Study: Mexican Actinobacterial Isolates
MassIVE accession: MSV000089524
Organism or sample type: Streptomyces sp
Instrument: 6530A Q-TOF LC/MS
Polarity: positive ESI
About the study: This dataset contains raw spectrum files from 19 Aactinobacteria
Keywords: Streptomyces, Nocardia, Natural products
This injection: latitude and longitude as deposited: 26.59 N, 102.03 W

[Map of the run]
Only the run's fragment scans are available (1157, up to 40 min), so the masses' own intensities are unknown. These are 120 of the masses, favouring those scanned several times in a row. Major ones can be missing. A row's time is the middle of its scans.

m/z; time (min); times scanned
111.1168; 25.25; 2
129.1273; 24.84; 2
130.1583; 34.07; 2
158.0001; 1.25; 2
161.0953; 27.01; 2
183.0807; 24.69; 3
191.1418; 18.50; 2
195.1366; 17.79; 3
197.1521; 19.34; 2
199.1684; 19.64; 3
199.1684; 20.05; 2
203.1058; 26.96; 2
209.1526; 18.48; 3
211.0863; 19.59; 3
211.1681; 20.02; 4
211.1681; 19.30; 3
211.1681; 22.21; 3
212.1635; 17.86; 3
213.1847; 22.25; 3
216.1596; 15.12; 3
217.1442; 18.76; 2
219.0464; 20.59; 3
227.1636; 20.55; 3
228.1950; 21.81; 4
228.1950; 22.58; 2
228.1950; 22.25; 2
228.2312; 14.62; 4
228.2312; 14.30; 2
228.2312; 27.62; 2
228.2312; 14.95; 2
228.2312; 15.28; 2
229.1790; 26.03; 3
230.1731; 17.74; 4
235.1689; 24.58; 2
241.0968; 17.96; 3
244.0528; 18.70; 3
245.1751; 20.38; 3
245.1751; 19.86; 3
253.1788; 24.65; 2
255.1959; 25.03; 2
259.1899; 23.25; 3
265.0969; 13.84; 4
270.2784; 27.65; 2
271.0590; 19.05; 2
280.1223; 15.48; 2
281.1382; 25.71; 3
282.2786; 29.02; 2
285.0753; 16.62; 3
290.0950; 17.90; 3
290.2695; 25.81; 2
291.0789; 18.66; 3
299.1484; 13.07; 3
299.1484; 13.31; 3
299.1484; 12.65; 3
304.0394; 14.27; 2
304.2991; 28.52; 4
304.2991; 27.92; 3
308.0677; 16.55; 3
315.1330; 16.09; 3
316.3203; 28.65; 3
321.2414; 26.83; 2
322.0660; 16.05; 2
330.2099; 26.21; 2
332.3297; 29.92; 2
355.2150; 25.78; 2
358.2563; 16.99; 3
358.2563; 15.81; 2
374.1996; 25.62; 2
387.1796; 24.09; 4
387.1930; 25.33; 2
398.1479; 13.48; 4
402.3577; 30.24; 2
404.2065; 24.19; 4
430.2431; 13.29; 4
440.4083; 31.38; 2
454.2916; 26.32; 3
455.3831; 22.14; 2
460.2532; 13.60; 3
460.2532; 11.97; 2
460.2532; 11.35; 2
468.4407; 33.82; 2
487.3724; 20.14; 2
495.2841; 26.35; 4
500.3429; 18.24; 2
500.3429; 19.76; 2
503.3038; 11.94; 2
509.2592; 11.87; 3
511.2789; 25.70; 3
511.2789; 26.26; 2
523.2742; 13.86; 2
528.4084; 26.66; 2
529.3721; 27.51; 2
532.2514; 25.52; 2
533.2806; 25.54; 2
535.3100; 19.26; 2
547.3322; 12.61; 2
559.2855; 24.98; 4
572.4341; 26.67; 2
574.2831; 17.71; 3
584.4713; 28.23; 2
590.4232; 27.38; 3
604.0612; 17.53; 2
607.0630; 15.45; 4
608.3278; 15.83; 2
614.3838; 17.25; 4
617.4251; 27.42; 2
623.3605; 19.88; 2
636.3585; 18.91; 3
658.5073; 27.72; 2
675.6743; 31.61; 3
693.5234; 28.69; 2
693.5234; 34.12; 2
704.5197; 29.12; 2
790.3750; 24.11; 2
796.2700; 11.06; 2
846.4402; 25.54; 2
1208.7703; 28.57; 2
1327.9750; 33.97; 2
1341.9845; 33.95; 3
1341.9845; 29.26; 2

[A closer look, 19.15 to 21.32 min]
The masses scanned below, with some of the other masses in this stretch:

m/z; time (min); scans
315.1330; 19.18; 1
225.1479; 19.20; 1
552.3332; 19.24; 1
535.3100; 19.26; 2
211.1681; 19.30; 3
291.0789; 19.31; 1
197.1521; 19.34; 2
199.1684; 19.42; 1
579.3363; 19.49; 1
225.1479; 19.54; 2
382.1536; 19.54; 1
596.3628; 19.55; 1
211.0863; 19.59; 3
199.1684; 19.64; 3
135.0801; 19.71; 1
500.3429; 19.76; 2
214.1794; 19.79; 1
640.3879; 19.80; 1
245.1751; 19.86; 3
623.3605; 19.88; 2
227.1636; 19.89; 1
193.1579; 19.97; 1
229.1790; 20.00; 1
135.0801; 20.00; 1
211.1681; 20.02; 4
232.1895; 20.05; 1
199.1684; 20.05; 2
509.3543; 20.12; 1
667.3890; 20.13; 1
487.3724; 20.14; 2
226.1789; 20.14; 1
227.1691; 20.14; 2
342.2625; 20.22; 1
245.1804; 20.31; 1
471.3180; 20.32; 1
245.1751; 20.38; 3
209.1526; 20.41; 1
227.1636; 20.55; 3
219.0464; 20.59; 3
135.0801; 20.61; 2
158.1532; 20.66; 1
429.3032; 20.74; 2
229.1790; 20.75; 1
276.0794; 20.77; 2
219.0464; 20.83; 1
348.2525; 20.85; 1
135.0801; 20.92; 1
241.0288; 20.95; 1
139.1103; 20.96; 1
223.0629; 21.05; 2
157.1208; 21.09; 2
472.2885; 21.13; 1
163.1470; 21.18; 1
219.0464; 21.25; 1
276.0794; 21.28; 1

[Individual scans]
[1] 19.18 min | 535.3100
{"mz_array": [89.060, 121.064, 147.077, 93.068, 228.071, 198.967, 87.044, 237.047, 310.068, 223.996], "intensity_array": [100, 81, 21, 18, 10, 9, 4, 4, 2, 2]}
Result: Tentatively OCCOCCOCCOCCOCCOCCOCCOCCOCCOCCOc1ccccc1 (C26H46O11, [M+H]+). Estimated probability 0.68.
Ranked candidates for C26H46O11 [M+H]+: OCCOCCOCCOCCOCCOCCOCCOCCOCCOCCOc1ccccc1, p=0.68; none of these, p=0.32
Fragment ions: 89.060 C4H9O2+; 121.064 C8H9O+

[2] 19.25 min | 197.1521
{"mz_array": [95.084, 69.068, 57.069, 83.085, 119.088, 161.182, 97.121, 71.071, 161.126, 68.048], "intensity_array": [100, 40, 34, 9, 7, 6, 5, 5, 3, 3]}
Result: Ion formula probably C12H21O2+. Estimated probability 0.78.
Ranked candidates for C12H20O2 [M+H]+: Linalyl acetate, C=CC(C)(CCC=C(C)C)OC(C)=O, p=0.27; Myrtanyl acetate, CC(=O)OCC1CCC2CC1C2(C)C, p=0.04; none of these, p=0.69
Fragment ions: 57.069 C4H9+; 69.068 C5H9+; 83.085 C6H11+; 95.084 C7H11+

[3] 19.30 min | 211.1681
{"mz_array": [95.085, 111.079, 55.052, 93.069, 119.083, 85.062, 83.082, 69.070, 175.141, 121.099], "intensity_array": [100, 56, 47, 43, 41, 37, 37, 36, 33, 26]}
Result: The ion is C13H23O2+. This scan alone may not settle the call. Estimated probability 0.97.
Fragment ions: 55.052 C4H7+; 69.070 C5H9+; 93.069 C7H9+; 95.085 C7H11+; 111.079 C7H11O+

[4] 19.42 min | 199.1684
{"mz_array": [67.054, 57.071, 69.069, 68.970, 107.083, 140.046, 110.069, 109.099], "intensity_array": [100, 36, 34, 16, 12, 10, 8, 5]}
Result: The ion is C12H23O2+. Estimated probability 1.00.
Fragment ions: 57.071 C4H9+; 67.054 C5H7+; 69.069 C5H9+; 109.099 C8H13+ (loss of C4H10O2)

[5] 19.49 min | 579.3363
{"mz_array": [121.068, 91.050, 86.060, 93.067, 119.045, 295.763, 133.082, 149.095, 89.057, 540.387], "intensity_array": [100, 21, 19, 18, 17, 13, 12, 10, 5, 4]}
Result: The ion is C28H51O12+. Another ion of the same compound would help confirm this. Some main peaks are unassigned, so the spectrum may be mixed.

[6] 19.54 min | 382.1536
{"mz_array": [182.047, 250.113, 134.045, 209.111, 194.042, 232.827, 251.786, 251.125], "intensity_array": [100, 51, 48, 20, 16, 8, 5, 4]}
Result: Likely CSc1nc(NCC=C(C)C)c2ncn(C3OC(CO)C(O)C3O)c2n1 (C16H23N5O4S, [M+H]+). Estimated probability 0.74. Likely class: Purine nucleosides.
Ranked candidates for C16H23N5O4S [M+H]+: CSc1nc(NCC=C(C)C)c2ncn(C3OC(CO)C(O)C3O)c2n1, p=0.74; none of these, p=0.26
Fragment ions: 209.111 C11H17N2S+; 250.113 C11H16N5S+ (*n1cnc2c(NCC=C(C)C)nc(SC)nc21)

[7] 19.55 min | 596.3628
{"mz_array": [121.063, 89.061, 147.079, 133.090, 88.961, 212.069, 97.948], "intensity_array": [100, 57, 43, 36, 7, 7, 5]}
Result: The ion is C28H54NO12+. Estimated probability 0.99.
Fragment ions: 89.061 C4H9O2+; 121.063 C8H9O+; 147.079 C10H11O+; 212.069 C13H10NO2+

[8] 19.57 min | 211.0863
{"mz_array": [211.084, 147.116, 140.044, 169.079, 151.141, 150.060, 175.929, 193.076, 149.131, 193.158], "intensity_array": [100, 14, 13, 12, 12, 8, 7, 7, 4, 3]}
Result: Ion formula probably C13H11N2O+. This scan alone may not settle the call.

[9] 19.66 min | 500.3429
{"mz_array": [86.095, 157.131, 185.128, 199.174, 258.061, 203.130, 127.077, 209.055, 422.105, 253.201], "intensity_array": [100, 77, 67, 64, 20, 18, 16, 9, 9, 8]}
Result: Ion C24H46N5O6+, likely [M+H]+ of C24H45N5O6; structure open. This scan alone may not settle the call. Estimated probability 0.86.
Fragment ions: 86.095 C5H12N+; 127.077 C7H11O2+; 185.128 C9H17N2O2+; 209.055 C9H9N2O4+; 253.201 C13H25N4O+

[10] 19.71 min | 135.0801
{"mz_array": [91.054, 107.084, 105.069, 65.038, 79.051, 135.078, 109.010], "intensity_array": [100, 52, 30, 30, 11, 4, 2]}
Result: Ion C9H11O+, likely [M+H]+ of C9H10O; structure open. Estimated probability 0.97. Likely class: Benzene and substituted derivatives.
Ranked candidates for C9H10O [M+H]+: 3,4-Dimethylbenzaldehyde, Cc1ccc(C=O)cc1C, p=0.10; 2,4-Dimethylbenzaldehyde, Cc1ccc(C=O)c(C)c1, p=0.10; none of these, p=0.80
Fragment ions: 65.038 C5H5+ (loss of C4H6O); 91.054 C7H7+ (loss of C2H4O); 105.069 C8H9+ (loss of CH2O); 107.084 C8H11+ (loss of CO)

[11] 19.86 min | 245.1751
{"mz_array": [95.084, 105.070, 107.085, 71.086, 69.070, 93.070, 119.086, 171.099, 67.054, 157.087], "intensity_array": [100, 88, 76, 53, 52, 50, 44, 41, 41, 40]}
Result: Ion C13H25O4+, likely [M+H]+ of C13H24O4; structure open. Estimated probability 0.76.
Fragment ions: 67.054 C5H7+; 69.070 C5H9+; 71.086 C5H11+; 93.070 C7H9+; 95.084 C7H11+; 105.070 C8H9+; 107.085 C8H11+; 119.086 C9H11+; 157.087 C8H13O3+ (loss of C5H12O); 171.099 C9H15O3+ (loss of C4H10O)

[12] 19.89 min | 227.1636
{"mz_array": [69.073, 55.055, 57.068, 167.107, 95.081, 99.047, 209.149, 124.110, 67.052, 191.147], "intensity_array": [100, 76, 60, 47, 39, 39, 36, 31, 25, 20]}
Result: Ion formula probably C13H23O3+.

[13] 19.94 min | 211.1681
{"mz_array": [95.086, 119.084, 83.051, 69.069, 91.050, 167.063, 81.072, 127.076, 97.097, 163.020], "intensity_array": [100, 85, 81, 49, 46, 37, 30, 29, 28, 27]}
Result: Ion formula probably C13H23O2+.

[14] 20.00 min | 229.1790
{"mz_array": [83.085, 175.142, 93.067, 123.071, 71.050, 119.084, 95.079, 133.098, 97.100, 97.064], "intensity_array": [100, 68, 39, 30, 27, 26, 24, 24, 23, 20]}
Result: Ion formula probably C13H25O3+.

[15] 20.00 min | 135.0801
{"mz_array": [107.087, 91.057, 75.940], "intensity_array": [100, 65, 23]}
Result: Ion C9H11O+, likely [M+H]+ of C9H10O; structure open. Estimated probability 0.89.
Ranked candidates for C9H10O [M+H]+: 2,4-Dimethylbenzaldehyde, Cc1ccc(C=O)c(C)c1, p=0.30; 3,4-Dimethylbenzaldehyde, Cc1ccc(C=O)cc1C, p=0.12; 5-methyltricyclo[4.1.0.01,3]hept-4-ene-4-carbaldehyde, CC1=C(C=O)C2CC23CC13, p=0.09; none of these, p=0.49
Fragment ions: 107.087 C8H11+ (loss of CO)

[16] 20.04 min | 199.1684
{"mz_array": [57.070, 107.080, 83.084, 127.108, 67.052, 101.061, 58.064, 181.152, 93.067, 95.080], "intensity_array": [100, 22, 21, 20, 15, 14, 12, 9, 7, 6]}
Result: Ion formula probably C12H23O2+. Estimated probability 0.66.
Ranked candidates for C12H22O2 [M+H]+: 4-tert-Butylcyclohexyl acetate, CC(=O)OC1CCC(C(C)(C)C)CC1, p=0.15; none of these, p=0.85
Fragment ions: 57.070 C4H9+; 83.084 C6H11+; 101.061 C5H9O2+ (loss of C7H14)

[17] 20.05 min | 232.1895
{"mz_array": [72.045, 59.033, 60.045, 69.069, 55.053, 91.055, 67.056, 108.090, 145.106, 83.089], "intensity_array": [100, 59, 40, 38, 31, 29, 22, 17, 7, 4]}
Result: Ion formula probably C12H26NO3+. This scan alone may not settle the call. Estimated probability 0.78.
Fragment ions: 55.053 C4H7+; 60.045 C2H6NO+; 67.056 C5H7+; 69.069 C5H9+; 72.045 C3H6NO+; 91.055 C7H7+

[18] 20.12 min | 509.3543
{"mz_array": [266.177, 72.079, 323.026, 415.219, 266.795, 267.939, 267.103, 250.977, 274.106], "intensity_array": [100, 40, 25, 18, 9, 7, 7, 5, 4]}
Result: Ion formula probably C26H50N2NaO6+. Another ion of the same compound would help confirm this. Estimated probability 0.74.
Fragment ions: 72.079 C4H10N+; 266.177 C15H24NO3+

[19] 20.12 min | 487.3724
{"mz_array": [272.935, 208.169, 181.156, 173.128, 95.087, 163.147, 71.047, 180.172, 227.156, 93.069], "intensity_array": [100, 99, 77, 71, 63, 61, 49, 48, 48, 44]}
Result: Ion formula probably C26H51N2O6+. This scan alone may not settle the call. Estimated probability 0.78.
Ranked candidates for C13H25NO3 [2M+H]+: 13-amino-13-oxotridecanoic acid, NC(=O)CCCCCCCCCCCC(=O)O (in silico), p=0.13; none of these, p=0.87
Fragment ions: 93.069 C7H9+; 95.087 C7H11+; 163.147 C12H19+; 173.128 C8H17N2O2+; 180.172 C12H22N+; 208.169 C13H22NO+; 227.156 C15H19N2+

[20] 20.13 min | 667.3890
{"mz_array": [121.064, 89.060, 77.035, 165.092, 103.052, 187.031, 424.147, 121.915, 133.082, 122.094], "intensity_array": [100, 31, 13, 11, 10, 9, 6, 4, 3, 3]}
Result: Tentatively OCCOCCOCCOCCOCCOCCOCCOCCOCCOCCOCCOCCOCCOc1ccccc1 (C32H58O14, [M+H]+). Estimated probability 0.67.
Ranked candidates for C32H58O14 [M+H]+: OCCOCCOCCOCCOCCOCCOCCOCCOCCOCCOCCOCCOCCOc1ccccc1, p=0.67; none of these, p=0.33
Fragment ions: 89.060 C4H9O2+; 103.052 C8H7+; 121.064 C8H9O+; 165.092 C10H13O2+

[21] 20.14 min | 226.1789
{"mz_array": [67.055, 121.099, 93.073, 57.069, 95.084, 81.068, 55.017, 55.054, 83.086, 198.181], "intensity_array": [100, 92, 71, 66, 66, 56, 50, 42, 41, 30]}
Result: Ion formula probably C13H24NO2+. Estimated probability 0.68.
Fragment ions: 55.017 C3H3O+; 55.054 C4H7+; 57.069 C4H9+; 67.055 C5H7+; 81.068 C6H9+; 83.086 C6H11+; 95.084 C7H11+; 121.099 C9H13+

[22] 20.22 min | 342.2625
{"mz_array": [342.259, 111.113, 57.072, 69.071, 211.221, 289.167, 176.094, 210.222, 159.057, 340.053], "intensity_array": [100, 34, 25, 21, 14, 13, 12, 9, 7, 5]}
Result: Losses from the precursor: C5H8O4 to 210.222. Fragments with one fitting formula: 69.071 C5H9+. No confident formula. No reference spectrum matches.

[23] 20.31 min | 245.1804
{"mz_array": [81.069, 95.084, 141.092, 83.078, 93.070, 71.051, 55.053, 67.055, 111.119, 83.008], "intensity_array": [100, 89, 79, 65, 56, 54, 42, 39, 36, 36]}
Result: Fragments with one fitting formula: 67.055 C5H7+. No confident formula. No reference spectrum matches.

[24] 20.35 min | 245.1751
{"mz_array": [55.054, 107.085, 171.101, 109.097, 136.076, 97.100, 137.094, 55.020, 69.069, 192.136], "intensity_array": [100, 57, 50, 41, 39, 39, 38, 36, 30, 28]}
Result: Ion formula probably C13H25O4+. Estimated probability 0.57.
Fragment ions: 55.054 C4H7+; 69.069 C5H9+; 97.100 C7H13+; 107.085 C8H11+; 171.101 C9H15O3+ (loss of C4H10O)

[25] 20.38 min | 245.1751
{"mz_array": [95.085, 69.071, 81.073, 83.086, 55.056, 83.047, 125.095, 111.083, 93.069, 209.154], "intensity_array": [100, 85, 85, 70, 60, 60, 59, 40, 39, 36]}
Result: The ion is C13H25O4+. Estimated probability 0.98.
Ranked candidates for C13H24O4 [M+H]+: ethyl homononactate, CCOC(=O)C(C)C1CCC(CC(O)CC)O1, p=0.11; 12-methoxy-12-oxododecanoic acid, COC(=O)CCCCCCCCCCC(=O)O, p=0.09; Trihomononactic acid, CCCC(O)C(C)C1CCC(C(C)C(=O)O)O1, p=0.07; Brassylic acid, O=C(O)CCCCCCCCCCCC(=O)O, p=0.05; none of these, p=0.68
Fragment ions: 55.056 C4H7+; 69.071 C5H9+; 83.086 C6H11+; 93.069 C7H9+; 95.085 C7H11+; 125.095 C8H13O+; 209.154 C13H21O2+ (loss of 2 H2O)

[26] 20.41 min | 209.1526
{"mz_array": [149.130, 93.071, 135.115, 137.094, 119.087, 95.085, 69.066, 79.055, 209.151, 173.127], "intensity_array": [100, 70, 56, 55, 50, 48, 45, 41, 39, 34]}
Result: Ion formula probably C13H21O2+. Estimated probability 0.76.
Ranked candidates for C13H20O2 [M+H]+: methyl 2-[(4E)-4-pentylidenecyclopent-2-en-1-yl]acetate, CCCCC=C1C=CC(CC(=O)OC)C1, p=0.06; CCC=CCC1=CCCC1CC(=O)OC, p=0.04; none of these, p=0.90
Fragment ions: 79.055 C6H7+; 93.071 C7H9+; 95.085 C7H11+; 119.087 C9H11+ (loss of C4H10O2); 137.094 C9H13O+ (loss of C4H8O); 149.130 C11H17+ (loss of C2H4O2); 209.151 C13H21O2+ (precursor)

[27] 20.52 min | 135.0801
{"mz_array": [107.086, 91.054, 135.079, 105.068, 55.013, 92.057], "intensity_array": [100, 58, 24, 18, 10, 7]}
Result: Ion C9H11O+, likely [M+H]+ of C9H10O; structure open. Estimated probability 0.86. Likely class: Benzene and substituted derivatives.
Ranked candidates for C9H10O [M+H]+: 3,4-Dimethylbenzaldehyde, Cc1ccc(C=O)cc1C, p=0.15; 2,4-Dimethylbenzaldehyde, Cc1ccc(C=O)c(C)c1, p=0.07; 3,5-Dimethylbenzaldehyde, Cc1cc(C)cc(C=O)c1, p=0.04; none of these, p=0.74
Fragment ions: 91.054 C7H7+ (loss of C2H4O); 105.068 C8H9+ (loss of CH2O); 107.086 C8H11+ (loss of CO); 135.079 C9H11O+ (precursor)

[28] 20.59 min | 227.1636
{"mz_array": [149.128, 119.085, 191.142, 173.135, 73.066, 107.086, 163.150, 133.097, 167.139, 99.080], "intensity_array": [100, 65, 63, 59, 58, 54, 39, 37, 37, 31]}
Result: Ion formula probably C13H23O3+. This scan alone may not settle the call.

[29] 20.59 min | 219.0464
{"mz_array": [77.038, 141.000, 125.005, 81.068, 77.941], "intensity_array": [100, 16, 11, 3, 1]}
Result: Diphenylsulfone, O=S(=O)(c1ccccc1)c1ccccc1; C12H10O2S, [M+H]+. No standard was run. Estimated probability 0.92. Likely class: Benzene and substituted derivatives.
Ranked candidates for C12H10O2S [M+H]+: Diphenylsulfone, O=S(=O)(c1ccccc1)c1ccccc1, p=0.92; none of these, p=0.08
Fragment ions: 77.038 C6H5+ phenyl; 125.005 C6H5OS+ (loss of C6H6O); 141.000 C6H5O2S+ (*S(=O)(=O)c1ccccc1)

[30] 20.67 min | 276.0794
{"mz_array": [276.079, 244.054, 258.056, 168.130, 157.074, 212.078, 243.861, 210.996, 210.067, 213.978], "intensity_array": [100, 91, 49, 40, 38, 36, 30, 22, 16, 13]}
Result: Ion formula probably C13H14N3O2S+. This scan alone may not settle the call.

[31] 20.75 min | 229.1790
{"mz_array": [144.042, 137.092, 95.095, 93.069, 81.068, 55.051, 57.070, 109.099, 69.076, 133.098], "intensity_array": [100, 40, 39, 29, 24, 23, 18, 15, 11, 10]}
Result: Ion formula probably C13H25O3+. Another ion of the same compound would help confirm this. Some main peaks are unassigned, so the spectrum may be mixed.

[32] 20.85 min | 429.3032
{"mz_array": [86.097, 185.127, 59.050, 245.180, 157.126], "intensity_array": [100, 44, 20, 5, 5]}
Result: Ion formula probably C21H41N4O5+. This scan alone may not settle the call. Estimated probability 0.50.
Fragment ions: 59.050 C3H7O+; 86.097 C5H12N+; 185.127 C9H17N2O2+

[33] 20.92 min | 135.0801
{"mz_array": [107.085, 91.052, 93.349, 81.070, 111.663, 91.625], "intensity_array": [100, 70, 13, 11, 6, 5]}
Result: Ion C9H11O+, likely [M+H]+ of C9H10O; structure open. Estimated probability 0.82.
Ranked candidates for C9H10O [M+H]+: 2,4-Dimethylbenzaldehyde, Cc1ccc(C=O)c(C)c1, p=0.23; 3,4-Dimethylbenzaldehyde, Cc1ccc(C=O)cc1C, p=0.07; 3,5-Dimethylbenzaldehyde, Cc1cc(C)cc(C=O)c1, p=0.04; none of these, p=0.66
Fragment ions: 81.070 C6H9+ (loss of C3H2O); 91.052 C7H7+ (loss of C2H4O); 107.085 C8H11+ (loss of CO)

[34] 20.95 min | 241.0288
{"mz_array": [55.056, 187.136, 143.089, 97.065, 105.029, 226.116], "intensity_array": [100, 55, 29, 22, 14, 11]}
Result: The ion is C12H10NaO2S+. Another ion of the same compound would help confirm this.

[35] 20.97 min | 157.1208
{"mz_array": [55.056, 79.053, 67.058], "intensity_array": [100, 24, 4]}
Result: Ion formula probably C9H17O2+. This scan alone may not settle the call. Estimated probability 0.52.
Ranked candidates for C9H16O2 [M+H]+: Allyl hexanoate, C=CCOC(=O)CCCCC, p=0.15; Hept-trans-2-en-1-yl acetate, CCCCC=CCOC(C)=O, p=0.03; none of these, p=0.82
Fragment ions: 55.056 C4H7+; 79.053 C6H7+

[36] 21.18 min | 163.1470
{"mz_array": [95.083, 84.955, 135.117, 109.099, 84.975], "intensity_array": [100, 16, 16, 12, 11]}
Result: Ion formula probably C12H19+. Some main peaks are unassigned, so the spectrum may be mixed.

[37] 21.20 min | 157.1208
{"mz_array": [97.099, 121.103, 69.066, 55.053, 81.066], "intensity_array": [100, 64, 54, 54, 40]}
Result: Ion formula probably C9H17O2+.

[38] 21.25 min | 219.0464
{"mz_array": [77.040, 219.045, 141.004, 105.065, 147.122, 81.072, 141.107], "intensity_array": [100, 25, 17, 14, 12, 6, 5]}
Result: Tentatively Diphenylsulfone, O=S(=O)(c1ccccc1)c1ccccc1 (C12H10O2S, [M+H]+). Estimated probability 0.64.
Ranked candidates for C12H10O2S [M+H]+: Diphenylsulfone, O=S(=O)(c1ccccc1)c1ccccc1, p=0.64; none of these, p=0.36
Fragment ions: 77.040 C6H5+; 219.045 C12H11O2S+ (precursor)

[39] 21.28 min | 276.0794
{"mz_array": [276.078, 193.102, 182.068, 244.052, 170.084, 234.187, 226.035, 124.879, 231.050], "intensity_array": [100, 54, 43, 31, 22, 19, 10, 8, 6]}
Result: The ion is C13H14N3O2S+. This scan alone may not settle the call.

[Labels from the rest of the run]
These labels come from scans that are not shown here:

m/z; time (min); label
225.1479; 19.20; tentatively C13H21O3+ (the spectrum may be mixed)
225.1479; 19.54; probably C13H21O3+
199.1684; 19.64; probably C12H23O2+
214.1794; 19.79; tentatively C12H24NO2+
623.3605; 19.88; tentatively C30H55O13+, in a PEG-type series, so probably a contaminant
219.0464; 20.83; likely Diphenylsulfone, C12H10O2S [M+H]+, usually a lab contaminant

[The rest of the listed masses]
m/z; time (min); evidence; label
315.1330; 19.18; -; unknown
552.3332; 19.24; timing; probably [M+NH4]+ of the molecule that gives 535.3100 (tentatively OCCOCCOCCOCCOCCOCCOCCOCCOCCOCCOc1ccccc1), usually a lab contaminant
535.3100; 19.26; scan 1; tentatively OCCOCCOCCOCCOCCOCCOCCOCCOCCOCCOc1ccccc1, C26H46O11 [M+H]+, usually a lab contaminant
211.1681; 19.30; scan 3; probably C13H23O2+
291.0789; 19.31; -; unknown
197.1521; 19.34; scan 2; tentatively C12H21O2+
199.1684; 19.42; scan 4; C12H23O2+
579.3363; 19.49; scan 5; probably C28H51O12+ (the spectrum may be mixed), in a PEG-type series, so probably a contaminant
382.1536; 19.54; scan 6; likely CSc1nc(NCC=C(C)C)c2ncn(C3OC(CO)C(O)C3O)c2n1, C16H23N5O4S [M+H]+
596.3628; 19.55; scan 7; C28H54NO12+
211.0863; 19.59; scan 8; tentatively C13H11N2O+
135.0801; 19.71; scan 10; probably C9H10O [M+H]+
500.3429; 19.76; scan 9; probably C24H45N5O6 [M+H]+
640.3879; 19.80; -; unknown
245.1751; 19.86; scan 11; probably C13H24O4 [M+H]+
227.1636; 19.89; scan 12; tentatively C13H23O3+
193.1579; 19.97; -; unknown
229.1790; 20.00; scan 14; tentatively C13H25O3+
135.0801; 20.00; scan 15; probably C9H10O [M+H]+
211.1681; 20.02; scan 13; tentatively C13H23O2+
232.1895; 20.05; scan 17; tentatively C12H26NO3+
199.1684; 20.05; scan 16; tentatively C12H23O2+
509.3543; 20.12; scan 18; tentatively C26H50N2NaO6+
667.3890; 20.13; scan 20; tentatively OCCOCCOCCOCCOCCOCCOCCOCCOCCOCCOCCOCCOCCOc1ccccc1, C32H58O14 [M+H]+, usually a lab contaminant
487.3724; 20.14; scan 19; tentatively C26H51N2O6+
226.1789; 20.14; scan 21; tentatively C13H24NO2+
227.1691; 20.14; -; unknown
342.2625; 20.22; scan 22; unknown
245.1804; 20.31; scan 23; unknown
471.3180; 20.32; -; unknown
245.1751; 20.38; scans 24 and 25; tentatively C13H25O4+
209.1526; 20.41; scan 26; tentatively C13H21O2+
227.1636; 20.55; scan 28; tentatively C13H23O3+
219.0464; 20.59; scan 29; Diphenylsulfone, C12H10O2S [M+H]+, usually a lab contaminant
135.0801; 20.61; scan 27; probably C9H10O [M+H]+
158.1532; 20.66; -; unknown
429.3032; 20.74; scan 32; tentatively C21H41N4O5+
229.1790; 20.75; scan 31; tentatively C13H25O3+ (the spectrum may be mixed)
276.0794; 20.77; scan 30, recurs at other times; tentatively C13H14N3O2S+ (perhaps background, or a peak's tail)
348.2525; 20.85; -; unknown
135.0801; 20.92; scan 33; probably C9H10O [M+H]+
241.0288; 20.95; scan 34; probably C12H10NaO2S+
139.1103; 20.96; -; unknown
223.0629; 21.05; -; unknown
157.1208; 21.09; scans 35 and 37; tentatively C9H17O2+
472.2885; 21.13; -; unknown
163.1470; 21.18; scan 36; tentatively C12H19+ (the spectrum may be mixed)
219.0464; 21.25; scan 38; tentatively Diphenylsulfone, C12H10O2S [M+H]+, usually a lab contaminant
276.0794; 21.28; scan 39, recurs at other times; probably C13H14N3O2S+ (perhaps background, or a peak's tail)

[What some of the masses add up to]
- At 19.26 min, 2 masses probably come from one molecule, tentatively OCCOCCOCCOCCOCCOCCOCCOCCOCCOCCOc1ccccc1 (C26H46O11), usually a lab contaminant: 535.3100 [M+H]+ and 552.3332 [M+NH4]+.